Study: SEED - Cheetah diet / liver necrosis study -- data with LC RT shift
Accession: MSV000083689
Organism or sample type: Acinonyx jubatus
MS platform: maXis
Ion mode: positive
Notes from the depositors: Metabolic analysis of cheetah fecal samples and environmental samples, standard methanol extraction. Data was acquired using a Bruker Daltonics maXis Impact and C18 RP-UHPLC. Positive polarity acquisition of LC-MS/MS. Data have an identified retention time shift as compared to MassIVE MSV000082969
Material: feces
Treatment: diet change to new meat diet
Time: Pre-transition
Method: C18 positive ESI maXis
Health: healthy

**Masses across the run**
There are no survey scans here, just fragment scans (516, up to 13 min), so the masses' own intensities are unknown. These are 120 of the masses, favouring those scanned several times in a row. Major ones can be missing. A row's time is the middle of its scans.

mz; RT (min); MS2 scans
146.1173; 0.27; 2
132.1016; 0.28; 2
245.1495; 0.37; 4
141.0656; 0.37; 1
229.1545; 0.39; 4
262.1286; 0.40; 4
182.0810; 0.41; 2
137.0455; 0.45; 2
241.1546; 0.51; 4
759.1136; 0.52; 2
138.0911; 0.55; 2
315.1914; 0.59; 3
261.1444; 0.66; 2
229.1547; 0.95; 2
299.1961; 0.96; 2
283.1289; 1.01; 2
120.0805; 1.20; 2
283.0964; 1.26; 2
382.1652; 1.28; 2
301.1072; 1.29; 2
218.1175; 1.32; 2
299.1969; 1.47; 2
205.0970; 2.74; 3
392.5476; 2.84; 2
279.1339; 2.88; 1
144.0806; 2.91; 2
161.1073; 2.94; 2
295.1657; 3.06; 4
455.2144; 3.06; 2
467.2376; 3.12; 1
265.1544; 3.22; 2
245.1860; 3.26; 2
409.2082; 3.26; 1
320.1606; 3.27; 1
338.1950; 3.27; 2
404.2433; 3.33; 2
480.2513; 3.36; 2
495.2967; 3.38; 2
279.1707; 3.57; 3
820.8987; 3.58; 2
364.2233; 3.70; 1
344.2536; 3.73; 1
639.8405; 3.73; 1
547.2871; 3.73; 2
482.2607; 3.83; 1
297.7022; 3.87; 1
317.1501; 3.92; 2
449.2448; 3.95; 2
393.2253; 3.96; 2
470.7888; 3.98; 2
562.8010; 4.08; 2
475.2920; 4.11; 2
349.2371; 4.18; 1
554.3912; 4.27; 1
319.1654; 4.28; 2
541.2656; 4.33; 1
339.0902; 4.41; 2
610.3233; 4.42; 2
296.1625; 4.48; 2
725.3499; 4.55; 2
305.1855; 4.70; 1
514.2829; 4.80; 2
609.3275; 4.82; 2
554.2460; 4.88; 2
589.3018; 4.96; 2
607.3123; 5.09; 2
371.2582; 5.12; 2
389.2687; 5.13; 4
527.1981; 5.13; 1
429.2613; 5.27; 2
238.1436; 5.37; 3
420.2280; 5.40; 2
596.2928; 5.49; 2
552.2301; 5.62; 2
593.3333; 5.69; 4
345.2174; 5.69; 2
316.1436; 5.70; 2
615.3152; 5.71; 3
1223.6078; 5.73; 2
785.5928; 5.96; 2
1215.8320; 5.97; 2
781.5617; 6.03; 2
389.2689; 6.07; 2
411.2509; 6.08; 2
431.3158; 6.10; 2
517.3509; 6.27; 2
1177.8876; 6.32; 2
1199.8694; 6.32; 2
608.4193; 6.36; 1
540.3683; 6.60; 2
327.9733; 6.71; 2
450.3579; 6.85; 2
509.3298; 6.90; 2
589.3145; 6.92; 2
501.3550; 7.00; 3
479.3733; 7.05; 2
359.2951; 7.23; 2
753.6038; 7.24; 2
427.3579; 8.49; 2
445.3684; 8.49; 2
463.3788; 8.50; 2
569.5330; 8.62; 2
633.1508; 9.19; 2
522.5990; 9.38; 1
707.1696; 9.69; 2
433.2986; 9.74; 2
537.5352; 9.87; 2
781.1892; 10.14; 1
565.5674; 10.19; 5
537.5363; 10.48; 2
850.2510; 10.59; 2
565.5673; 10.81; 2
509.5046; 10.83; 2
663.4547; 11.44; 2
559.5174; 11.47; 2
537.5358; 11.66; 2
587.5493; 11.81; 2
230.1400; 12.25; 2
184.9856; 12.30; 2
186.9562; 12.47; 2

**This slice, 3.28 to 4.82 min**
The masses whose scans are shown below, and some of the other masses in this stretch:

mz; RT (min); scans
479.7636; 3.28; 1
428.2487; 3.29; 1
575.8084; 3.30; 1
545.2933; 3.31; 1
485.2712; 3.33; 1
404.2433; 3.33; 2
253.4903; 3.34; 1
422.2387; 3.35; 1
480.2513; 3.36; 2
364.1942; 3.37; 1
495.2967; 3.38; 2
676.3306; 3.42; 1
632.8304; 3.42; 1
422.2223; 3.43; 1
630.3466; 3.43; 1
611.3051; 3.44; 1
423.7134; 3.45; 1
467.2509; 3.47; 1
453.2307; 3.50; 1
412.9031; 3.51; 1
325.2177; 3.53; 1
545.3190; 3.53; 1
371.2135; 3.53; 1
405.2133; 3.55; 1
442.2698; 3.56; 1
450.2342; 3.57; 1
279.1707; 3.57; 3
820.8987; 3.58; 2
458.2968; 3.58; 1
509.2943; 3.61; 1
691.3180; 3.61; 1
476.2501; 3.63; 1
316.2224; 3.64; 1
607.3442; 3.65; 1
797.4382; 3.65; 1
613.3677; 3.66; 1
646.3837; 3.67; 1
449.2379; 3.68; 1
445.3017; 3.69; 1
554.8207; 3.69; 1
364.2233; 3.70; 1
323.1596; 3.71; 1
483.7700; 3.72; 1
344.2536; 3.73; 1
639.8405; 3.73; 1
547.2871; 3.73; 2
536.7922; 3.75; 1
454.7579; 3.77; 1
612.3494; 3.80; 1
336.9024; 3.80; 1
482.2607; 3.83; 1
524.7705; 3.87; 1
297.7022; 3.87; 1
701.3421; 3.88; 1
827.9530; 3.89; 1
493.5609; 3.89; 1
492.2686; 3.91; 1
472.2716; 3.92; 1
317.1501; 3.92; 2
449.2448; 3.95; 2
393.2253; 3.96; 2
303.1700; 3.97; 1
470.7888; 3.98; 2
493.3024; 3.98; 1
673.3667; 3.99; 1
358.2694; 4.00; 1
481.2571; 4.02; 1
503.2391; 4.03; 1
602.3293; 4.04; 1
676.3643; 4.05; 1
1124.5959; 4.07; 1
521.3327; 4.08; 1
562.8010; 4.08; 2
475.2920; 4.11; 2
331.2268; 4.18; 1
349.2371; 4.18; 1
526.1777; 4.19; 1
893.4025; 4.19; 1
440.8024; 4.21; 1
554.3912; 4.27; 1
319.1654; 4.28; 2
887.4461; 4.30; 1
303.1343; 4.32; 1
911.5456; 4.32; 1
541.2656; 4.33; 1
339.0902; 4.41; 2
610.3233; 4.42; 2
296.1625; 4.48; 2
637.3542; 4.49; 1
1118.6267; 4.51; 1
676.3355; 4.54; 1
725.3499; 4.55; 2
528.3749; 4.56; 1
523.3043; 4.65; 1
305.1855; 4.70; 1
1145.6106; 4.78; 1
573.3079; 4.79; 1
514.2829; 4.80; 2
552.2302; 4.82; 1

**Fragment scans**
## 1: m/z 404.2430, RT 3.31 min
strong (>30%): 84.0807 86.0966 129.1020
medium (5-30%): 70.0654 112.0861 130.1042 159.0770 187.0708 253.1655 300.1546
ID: Small ions: 129.1020 C6H13N2O+, 112.0861 C5H10N3+, 86.0966 C5H12N+, 84.0807 C5H10N+, 70.0654 C4H8N+. Possible markers: 86.0966 (leucine or isoleucine immonium), 84.0807 (lysine or pipecolate immonium), 70.0654 (proline immonium).

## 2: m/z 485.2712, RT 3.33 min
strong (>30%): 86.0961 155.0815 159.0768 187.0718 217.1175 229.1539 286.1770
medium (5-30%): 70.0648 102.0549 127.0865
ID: Ion C21H37N6O7+, likely [M+H]+ of C21H36N6O7; structure open. This scan alone may not settle the call.
Peak formulas, by exact mass:
- 229.1539: C11H21N2O3+
- 217.1175: C9H17N2O4+
- 159.0768: C6H11N2O3+
- 155.0815: C7H11N2O2+
- 127.0865: C6H11N2O+
- 102.0549: C4H8NO2+
- 86.0961: C5H12N+
- 70.0648: C4H8N+

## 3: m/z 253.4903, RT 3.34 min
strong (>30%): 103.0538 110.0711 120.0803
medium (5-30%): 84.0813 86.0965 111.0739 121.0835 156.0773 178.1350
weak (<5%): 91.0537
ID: Unknown.

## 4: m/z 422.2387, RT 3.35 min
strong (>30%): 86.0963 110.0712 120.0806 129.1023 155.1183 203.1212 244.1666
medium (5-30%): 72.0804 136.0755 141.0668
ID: Small ions: 136.0755 C8H10NO+, 129.1023 C6H13N2O+, 120.0806 C8H10N+, 110.0712 C5H8N3+, 86.0963 C5H12N+, 72.0804 C4H10N+. Possible markers: 136.0755 (tyrosine immonium), 120.0806 (phenylalanine immonium), 110.0712 (histidine immonium).

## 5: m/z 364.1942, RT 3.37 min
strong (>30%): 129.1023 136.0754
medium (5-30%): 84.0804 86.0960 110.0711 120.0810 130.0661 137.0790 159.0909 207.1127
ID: Small ions: 159.0909 C10H11N2+, 136.0754 C8H10NO+, 129.1023 C6H13N2O+, 120.0810 C8H10N+, 110.0711 C5H8N3+, 86.0960 C5H12N+, 84.0804 C5H10N+. Possible markers: 159.0909 (tryptophan immonium), 136.0754 (tyrosine immonium), 120.0810 (phenylalanine immonium).

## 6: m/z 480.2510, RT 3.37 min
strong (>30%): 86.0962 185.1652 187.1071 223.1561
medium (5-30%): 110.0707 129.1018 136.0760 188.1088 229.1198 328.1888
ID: Small ions: 136.0760 C8H10NO+, 129.1018 C6H13N2O+, 110.0707 C5H8N3+, 86.0962 C5H12N+. Possible markers: 136.0760 (tyrosine immonium), 110.0707 (histidine immonium), 86.0962 (leucine or isoleucine immonium).

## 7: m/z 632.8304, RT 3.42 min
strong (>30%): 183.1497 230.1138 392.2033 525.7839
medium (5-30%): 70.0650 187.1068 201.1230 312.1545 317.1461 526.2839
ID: Small ions: 70.0650 C4H8N+. Possible markers: 70.0650 (proline immonium).

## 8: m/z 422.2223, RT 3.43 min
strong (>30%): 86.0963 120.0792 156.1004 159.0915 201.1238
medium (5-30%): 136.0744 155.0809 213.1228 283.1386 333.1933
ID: Small ions: 159.0915 C10H11N2+, 155.0809 C7H11N2O2+, 86.0963 C5H12N+. Possible markers: 159.0915 (tryptophan immonium), 86.0963 (leucine or isoleucine immonium).

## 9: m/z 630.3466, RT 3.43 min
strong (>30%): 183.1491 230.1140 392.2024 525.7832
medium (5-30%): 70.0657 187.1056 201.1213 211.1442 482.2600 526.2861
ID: Ion C27H48N7O10+, likely [M+H]+ of C27H47N7O10; structure open. This scan alone may not settle the call.
Peak formulas, by exact mass:
- 526.2861: C24H40N5O8+ loss of C3H8N2O2
- 482.2600: C22H36N5O7+ loss of C5H12N2O3
- 230.1140: C10H12N7+
- 211.1442: C11H19N2O2+
- 183.1491: C10H19N2O+
- 70.0657: C4H8N+

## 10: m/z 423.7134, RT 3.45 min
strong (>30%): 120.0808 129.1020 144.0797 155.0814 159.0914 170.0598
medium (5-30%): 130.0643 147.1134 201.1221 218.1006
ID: Small ions: 159.0914 C10H11N2+, 155.0814 C7H11N2O2+, 130.0643 C9H8N+, 129.1020 C6H13N2O+, 120.0808 C8H10N+. Possible markers: 159.0914 (tryptophan immonium), 130.0643 (indole methylene), 120.0808 (phenylalanine immonium).

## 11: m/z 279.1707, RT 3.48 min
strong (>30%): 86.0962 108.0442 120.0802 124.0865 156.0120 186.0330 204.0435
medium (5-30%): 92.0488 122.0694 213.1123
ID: Ion formula C15H23N2O3+; adduct and structure open. Much of the strong signal is not assigned to this ion.

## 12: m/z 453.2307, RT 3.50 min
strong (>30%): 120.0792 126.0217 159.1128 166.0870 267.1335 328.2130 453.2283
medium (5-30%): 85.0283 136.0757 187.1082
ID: Small ions: 159.1128 C7H15N2O2+, 136.0757 C8H10NO+, 85.0283 C4H5O2+. Possible markers: 136.0757 (tyrosine immonium).

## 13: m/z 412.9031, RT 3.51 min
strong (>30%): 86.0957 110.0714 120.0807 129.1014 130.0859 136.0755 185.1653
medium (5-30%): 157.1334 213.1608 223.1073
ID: Small ions: 157.1334 C8H17N2O+, 136.0755 C8H10NO+, 130.0859 C6H12NO2+, 120.0807 C8H10N+, 86.0957 C5H12N+. Possible markers: 136.0755 (tyrosine immonium), 120.0807 (phenylalanine immonium), 86.0957 (leucine or isoleucine immonium).

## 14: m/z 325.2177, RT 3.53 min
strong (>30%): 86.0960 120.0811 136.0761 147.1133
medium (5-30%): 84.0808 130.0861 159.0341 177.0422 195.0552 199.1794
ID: Small ions: 120.0811 C8H10N+, 86.0960 C5H12N+, 84.0808 C5H10N+. Possible markers: 120.0811 (phenylalanine immonium), 86.0960 (leucine or isoleucine immonium), 84.0808 (lysine or pipecolate immonium).

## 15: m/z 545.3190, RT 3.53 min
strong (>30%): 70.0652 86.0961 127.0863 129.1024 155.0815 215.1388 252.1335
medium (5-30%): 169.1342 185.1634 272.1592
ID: Small ions: 155.0815 C7H11N2O2+, 129.1024 C6H13N2O+, 127.0863 C6H11N2O+, 86.0961 C5H12N+, 70.0652 C4H8N+. Possible markers: 86.0961 (leucine or isoleucine immonium), 70.0652 (proline immonium). Formula candidates: C28H46N2NaO7+ 0.11.

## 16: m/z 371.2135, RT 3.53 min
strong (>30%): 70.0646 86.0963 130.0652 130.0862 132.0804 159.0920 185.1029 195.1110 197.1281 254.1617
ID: Small ions: 159.0920 C10H11N2+, 132.0804 C9H10N+, 130.0862 C6H12NO2+, 130.0652 C9H8N+, 86.0963 C5H12N+, 70.0646 C4H8N+. Possible markers: 159.0920 (tryptophan immonium), 130.0652 (indole methylene), 86.0963 (leucine or isoleucine immonium).

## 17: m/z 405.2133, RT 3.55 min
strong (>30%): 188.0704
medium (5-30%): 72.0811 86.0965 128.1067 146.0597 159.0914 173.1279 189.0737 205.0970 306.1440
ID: Likely CC(C)C(N)C(=O)NC(C(=O)NC(Cc1c[nH]c2ccccc12)C(=O)O)C(C)O or a close isomer (C20H28N4O5, [M+H]+).
Peak formulas, by exact mass:
- 306.1440: C15H20N3O4+ loss of C5H9NO
- 205.0970: C11H13N2O2+
- 188.0704: C11H10NO2+
- 173.1279: C8H17N2O2+
- 159.0914: C10H11N2+
- 146.0597: C9H8NO+
- 128.1067: C7H14NO+
- 86.0965: C5H12N+
- 72.0811: C4H10N+

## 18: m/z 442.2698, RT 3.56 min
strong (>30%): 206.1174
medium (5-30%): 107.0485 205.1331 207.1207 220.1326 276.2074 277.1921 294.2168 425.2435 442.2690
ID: Ion C25H36N3O4+, likely [M+H]+ of C25H35N3O4; structure open.
Structure candidates for C25H35N3O4 [M+H]+, most likely first:
- NCCCCN(CCCNC(=O)CCc1ccc(O)cc1)C(=O)CCc1ccc(O)cc1 (in silico) (0.11)
- O=C(CCc1ccc(O)cc1)NCCCCNCCCNC(=O)CCc1ccc(O)cc1 (in silico) (0.05)
- something else (0.84)
Peak formulas, by exact mass:
- 442.2690: C25H36N3O4+ (precursor)
- 425.2435: C25H33N2O4+ loss of NH3
- 294.2168: C16H28N3O2+ loss of C9H8O2
- 276.2074: C16H26N3O+ loss of C9H10O3
- 220.1326: C13H18NO2+
- 206.1174: C12H16NO2+
- 205.1331: C12H17N2O+
- 107.0485: C7H7O+

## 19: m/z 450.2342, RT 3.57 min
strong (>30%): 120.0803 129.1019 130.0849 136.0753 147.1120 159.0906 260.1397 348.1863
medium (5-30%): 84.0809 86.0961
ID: Small ions: 147.1120 C6H15N2O2+, 136.0753 C8H10NO+, 129.1019 C6H13N2O+, 120.0803 C8H10N+, 86.0961 C5H12N+, 84.0809 C5H10N+. Possible markers: 136.0753 (tyrosine immonium), 120.0803 (phenylalanine immonium), 86.0961 (leucine or isoleucine immonium). Formula candidates: C21H32N5O6+ 0.09.

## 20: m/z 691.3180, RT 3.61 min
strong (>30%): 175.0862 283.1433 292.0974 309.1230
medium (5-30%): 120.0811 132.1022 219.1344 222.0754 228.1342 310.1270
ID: Ion formula probably C33H47N4O12+.
Peak formulas, by exact mass:
- 309.1230: C18H17N2O3+
- 283.1433: C17H19N2O2+
- 228.1342: C10H18N3O3+
- 222.0754: C11H12NO4+
- 219.1344: C9H19N2O4+
- 175.0862: C10H11N2O+
- 132.1022: C6H14NO2+
- 120.0811: C8H10N+

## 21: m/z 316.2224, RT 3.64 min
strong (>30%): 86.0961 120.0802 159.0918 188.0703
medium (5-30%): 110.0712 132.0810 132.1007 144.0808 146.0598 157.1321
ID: Ion formula probably C15H30N3O4+.
Peak formulas, by exact mass:
- 159.0918: C10H11N2+
- 146.0598: C9H8NO+
- 144.0808: C10H10N+
- 132.1007: C6H14NO2+ loss of C9H16N2O2
- 132.0810: C9H10N+
- 120.0802: C8H10N+
- 110.0712: C5H8N3+
- 86.0961: C5H12N+

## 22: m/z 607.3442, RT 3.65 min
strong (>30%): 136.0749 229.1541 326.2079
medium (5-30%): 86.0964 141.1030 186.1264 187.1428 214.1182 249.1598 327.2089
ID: Small ions: 86.0964 C5H12N+. Possible markers: 86.0964 (leucine or isoleucine immonium).

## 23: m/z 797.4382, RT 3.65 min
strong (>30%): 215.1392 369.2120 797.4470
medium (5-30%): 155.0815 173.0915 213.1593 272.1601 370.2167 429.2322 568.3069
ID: Small ions: 173.0915 C7H13N2O3+, 155.0815 C7H11N2O2+.

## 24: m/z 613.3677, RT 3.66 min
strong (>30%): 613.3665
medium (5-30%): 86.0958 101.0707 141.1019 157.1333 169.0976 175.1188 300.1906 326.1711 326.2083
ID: Ion C27H49N8O8+, likely [M+H]+ of C27H48N8O8; structure open. This scan alone may not settle the call.
Peak formulas, by exact mass:
- 613.3665: C27H49N8O8+ (precursor)
- 326.2083: C17H24N7+
- 300.1906: C14H26N3O4+
- 175.1188: C6H15N4O2+
- 169.0976: C8H13N2O2+
- 157.1333: C8H17N2O+
- 141.1019: C7H13N2O+
- 101.0707: C4H9N2O+
- 86.0958: C5H12N+

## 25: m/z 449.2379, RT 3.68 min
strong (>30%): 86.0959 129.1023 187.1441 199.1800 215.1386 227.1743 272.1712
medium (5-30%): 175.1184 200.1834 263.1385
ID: Ion C22H33N4O6+, likely [M+H]+ of C22H32N4O6; structure open. This scan alone may not settle the call.
Structure candidates for C22H32N4O6 [M+H]+, most likely first:
- CC(C)C(NC(=O)C(N)CO)C(=O)N1CCCC1C(=O)NC(Cc1ccccc1)C(=O)O (in silico) (0.16)
- something else (0.84)
Peak formulas, by exact mass:
- 263.1385: C14H19N2O3+ loss of C8H14N2O3
- 227.1743: C12H23N2O2+
- 215.1386: C10H19N2O3+
- 199.1800: C11H23N2O+
- 187.1441: C9H19N2O2+
- 175.1184: C6H15N4O2+
- 129.1023: C6H13N2O+
- 86.0959: C5H12N+

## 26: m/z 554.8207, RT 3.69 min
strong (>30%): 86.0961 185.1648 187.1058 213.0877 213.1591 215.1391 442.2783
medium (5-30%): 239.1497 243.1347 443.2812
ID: Small ions: 86.0961 C5H12N+. Possible markers: 86.0961 (leucine or isoleucine immonium).

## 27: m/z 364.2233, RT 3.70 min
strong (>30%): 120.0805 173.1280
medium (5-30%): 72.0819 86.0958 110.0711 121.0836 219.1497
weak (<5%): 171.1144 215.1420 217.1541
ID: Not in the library, but it fragments like Phenylalanylvaline (CC(C)C(NC(=O)C(N)Cc1ccccc1)C(=O)O) offset by +99.0684 = +C5H9NO. So [M+H]+ of C19H29N3O4. Suggests a valine-size residue added. The link is tentative.
Peak formulas, by exact mass:
- 219.1497: C13H19N2O+ loss of C6H11NO3
- 217.1541: C10H21N2O3+ loss of C9H9NO
- 173.1280: C8H17N2O2+ loss of C11H13NO2
- 120.0805: C8H10N+
- 86.0958: C5H12N+

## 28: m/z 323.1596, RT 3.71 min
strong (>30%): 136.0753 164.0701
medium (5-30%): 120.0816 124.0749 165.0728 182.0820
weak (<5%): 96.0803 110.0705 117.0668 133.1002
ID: Ion formula probably C16H23N2O5+.
Peak formulas, by exact mass:
- 164.0701: C9H10NO2+ loss of C7H13NO3
- 136.0753: C8H10NO+ loss of C8H13NO4
- 124.0749: C7H10NO+ loss of C9H13NO4
- 96.0803: C6H10N+

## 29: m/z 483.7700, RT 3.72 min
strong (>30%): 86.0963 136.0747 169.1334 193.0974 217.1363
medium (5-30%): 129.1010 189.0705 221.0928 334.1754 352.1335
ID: Small ions: 169.1334 C9H17N2O+, 86.0963 C5H12N+. Possible markers: 86.0963 (leucine or isoleucine immonium).

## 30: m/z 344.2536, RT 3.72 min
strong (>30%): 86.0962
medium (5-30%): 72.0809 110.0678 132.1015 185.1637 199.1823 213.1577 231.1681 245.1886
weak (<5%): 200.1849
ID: [M+H]+ of C17H33N3O4; a weak lead is Leu-Ile-Val, CCC(C)C(NC(=O)C(N)CC(C)C)C(=O)NC(C(=O)O)C(C)C or something close to it.
Peak formulas, by exact mass:
- 185.1637: C10H21N2O+ loss of C7H13NO3
- 132.1015: C6H14NO2+
- 86.0962: C5H12N+
- 72.0809: C4H10N+

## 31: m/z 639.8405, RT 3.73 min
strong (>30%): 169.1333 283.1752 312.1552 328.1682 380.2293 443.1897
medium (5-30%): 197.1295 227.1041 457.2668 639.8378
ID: Small ions: 169.1333 C9H17N2O+.

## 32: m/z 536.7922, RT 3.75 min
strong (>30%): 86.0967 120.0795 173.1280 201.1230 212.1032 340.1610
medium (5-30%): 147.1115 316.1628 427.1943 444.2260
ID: Small ions: 173.1280 C8H17N2O2+, 86.0967 C5H12N+. Possible markers: 86.0967 (leucine or isoleucine immonium).

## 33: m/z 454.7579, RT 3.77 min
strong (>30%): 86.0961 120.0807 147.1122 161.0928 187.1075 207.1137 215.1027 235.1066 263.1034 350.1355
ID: Small ions: 147.1122 C6H15N2O2+, 120.0807 C8H10N+, 86.0961 C5H12N+. Possible markers: 120.0807 (phenylalanine immonium), 86.0961 (leucine or isoleucine immonium).

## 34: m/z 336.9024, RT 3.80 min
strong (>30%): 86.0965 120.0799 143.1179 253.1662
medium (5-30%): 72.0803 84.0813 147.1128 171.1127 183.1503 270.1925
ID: Small ions: 120.0799 C8H10N+, 86.0965 C5H12N+, 72.0803 C4H10N+. Possible markers: 120.0799 (phenylalanine immonium), 86.0965 (leucine or isoleucine immonium).

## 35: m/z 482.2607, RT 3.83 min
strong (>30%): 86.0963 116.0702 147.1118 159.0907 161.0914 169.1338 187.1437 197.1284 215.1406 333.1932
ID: Small ions: 169.1338 C9H17N2O+, 161.0914 C6H13N2O3+, 159.0907 C10H11N2+, 147.1118 C6H15N2O2+, 116.0702 C5H10NO2+, 86.0963 C5H12N+. Possible markers: 159.0907 (tryptophan immonium), 86.0963 (leucine or isoleucine immonium). Formula candidates: C22H36N5O7+ 0.10.

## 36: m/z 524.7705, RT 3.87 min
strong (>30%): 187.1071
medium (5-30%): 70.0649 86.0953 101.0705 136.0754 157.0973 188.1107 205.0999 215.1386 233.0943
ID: Small ions: 157.0973 C7H13N2O2+, 136.0754 C8H10NO+, 101.0705 C4H9N2O+, 70.0649 C4H8N+.

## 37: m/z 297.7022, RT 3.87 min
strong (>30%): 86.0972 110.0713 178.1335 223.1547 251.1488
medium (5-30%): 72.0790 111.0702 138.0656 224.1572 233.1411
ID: No annotation.

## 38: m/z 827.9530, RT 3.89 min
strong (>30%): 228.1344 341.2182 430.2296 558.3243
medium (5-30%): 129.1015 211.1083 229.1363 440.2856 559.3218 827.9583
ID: Unknown.

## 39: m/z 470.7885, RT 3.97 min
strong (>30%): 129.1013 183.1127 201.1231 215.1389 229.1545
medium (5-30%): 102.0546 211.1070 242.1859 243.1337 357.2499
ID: Small ions: 102.0546 C4H8NO2+.

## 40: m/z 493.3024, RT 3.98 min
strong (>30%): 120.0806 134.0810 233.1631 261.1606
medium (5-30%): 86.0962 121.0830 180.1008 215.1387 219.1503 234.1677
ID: Ion formula probably C25H41N4O6+. Another ion of the same compound would help confirm this.
Peak formulas, by exact mass:
- 215.1387: C10H19N2O3+
- 180.1008: C10H14NO2+
- 134.0810: C5H12NO3+
- 120.0806: C8H10N+
- 86.0962: C5H12N+

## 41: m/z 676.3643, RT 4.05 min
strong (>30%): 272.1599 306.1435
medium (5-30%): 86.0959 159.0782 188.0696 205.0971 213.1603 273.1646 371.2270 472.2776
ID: Ion formula probably C32H50N7O9+.
Peak formulas, by exact mass:
- 306.1435: C15H20N3O4+
- 272.1599: C12H22N3O4+
- 213.1603: C11H21N2O2+
- 205.0971: C11H13N2O2+
- 188.0696: C11H10NO2+
- 159.0782: C9H9N3+•
- 86.0959: C5H12N+

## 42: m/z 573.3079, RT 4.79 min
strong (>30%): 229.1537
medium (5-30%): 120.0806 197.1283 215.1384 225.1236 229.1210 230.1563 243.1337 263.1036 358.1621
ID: Small ions: 120.0806 C8H10N+.

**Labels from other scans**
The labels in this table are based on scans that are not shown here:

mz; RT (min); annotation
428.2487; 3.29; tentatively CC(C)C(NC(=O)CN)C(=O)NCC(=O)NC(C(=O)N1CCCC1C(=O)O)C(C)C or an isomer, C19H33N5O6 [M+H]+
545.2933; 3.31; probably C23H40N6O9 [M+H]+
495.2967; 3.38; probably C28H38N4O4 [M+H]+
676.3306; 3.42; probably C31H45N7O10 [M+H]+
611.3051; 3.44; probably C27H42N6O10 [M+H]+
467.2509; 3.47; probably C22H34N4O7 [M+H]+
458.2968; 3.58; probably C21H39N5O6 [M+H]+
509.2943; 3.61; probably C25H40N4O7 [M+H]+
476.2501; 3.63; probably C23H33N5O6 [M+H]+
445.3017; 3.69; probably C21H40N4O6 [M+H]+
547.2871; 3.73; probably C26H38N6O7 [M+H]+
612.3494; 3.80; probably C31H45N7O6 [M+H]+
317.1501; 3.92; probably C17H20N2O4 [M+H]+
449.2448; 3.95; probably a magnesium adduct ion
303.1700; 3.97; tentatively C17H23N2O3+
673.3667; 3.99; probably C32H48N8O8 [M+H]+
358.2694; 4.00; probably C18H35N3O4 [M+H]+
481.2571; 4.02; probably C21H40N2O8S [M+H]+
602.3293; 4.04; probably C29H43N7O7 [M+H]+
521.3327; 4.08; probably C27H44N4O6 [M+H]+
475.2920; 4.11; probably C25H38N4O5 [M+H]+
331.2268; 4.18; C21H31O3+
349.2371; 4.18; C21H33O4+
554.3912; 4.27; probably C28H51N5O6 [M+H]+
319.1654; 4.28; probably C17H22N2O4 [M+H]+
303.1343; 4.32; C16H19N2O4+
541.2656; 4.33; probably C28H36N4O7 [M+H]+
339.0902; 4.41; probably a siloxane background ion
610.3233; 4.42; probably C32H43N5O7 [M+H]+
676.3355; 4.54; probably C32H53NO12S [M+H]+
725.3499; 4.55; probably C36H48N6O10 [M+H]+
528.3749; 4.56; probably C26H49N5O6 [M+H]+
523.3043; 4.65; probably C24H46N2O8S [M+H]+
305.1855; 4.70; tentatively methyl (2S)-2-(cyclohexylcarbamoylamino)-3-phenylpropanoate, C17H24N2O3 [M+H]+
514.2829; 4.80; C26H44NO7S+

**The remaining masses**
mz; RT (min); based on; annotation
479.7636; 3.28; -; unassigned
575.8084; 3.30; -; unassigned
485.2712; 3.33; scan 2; probably C21H36N6O7 [M+H]+
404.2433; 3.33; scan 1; unassigned
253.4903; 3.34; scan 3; unassigned
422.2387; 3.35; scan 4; unassigned
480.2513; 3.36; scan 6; unassigned
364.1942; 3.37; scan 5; unassigned
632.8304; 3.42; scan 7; unassigned
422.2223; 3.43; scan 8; unassigned
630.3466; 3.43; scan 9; probably C27H47N7O10 [M+H]+
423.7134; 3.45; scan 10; unassigned
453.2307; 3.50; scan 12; unassigned
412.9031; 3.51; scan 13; unassigned
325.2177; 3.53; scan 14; unassigned
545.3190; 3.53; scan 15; unassigned
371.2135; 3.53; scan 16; unassigned
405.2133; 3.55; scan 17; likely CC(C)C(N)C(=O)NC(C(=O)NC(Cc1c[nH]c2ccccc12)C(=O)O)C(C)O or an isomer, C20H28N4O5 [M+H]+
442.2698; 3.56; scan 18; probably C25H35N3O4 [M+H]+
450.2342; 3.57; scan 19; unassigned
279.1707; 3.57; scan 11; probably C15H23N2O3+ (the spectrum may be mixed)
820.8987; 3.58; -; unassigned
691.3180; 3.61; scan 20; tentatively C33H47N4O12+
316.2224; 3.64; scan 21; tentatively C15H30N3O4+
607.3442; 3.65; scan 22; unassigned
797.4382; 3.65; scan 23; unassigned
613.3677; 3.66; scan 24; probably C27H48N8O8 [M+H]+
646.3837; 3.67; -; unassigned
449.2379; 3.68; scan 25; probably C22H32N4O6 [M+H]+
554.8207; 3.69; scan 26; unassigned
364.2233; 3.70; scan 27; probably C19H29N3O4 [M+H]+
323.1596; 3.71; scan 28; tentatively C16H23N2O5+
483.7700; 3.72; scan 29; unassigned
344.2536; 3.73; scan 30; tentatively Leu-Ile-Val or an isomer, C17H33N3O4 [M+H]+
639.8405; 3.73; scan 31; unassigned
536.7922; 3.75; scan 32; unassigned
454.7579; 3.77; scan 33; unassigned
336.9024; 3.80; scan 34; unassigned
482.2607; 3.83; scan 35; unassigned
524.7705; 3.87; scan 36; unassigned
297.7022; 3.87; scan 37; unassigned
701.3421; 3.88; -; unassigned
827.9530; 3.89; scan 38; unassigned
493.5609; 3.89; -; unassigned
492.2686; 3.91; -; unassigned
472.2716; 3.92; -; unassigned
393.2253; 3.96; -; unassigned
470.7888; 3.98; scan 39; unassigned
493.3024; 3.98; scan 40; tentatively C25H41N4O6+
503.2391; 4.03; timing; probably [M+Na]+ of the molecule that gives 481.2571 (C21H40N2O8S)
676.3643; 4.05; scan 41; tentatively C32H50N7O9+
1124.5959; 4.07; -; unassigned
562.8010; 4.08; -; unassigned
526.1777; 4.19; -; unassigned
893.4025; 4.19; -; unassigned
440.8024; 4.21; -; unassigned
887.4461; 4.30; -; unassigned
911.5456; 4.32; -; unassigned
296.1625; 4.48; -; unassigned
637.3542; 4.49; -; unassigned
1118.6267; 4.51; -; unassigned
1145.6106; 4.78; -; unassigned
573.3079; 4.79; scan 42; unassigned
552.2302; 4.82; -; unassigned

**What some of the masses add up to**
- At 4.02 min, 2 masses probably come from one molecule, C21H40N2O8S: 481.2571 [M+H]+ and 503.2391 [M+Na]+.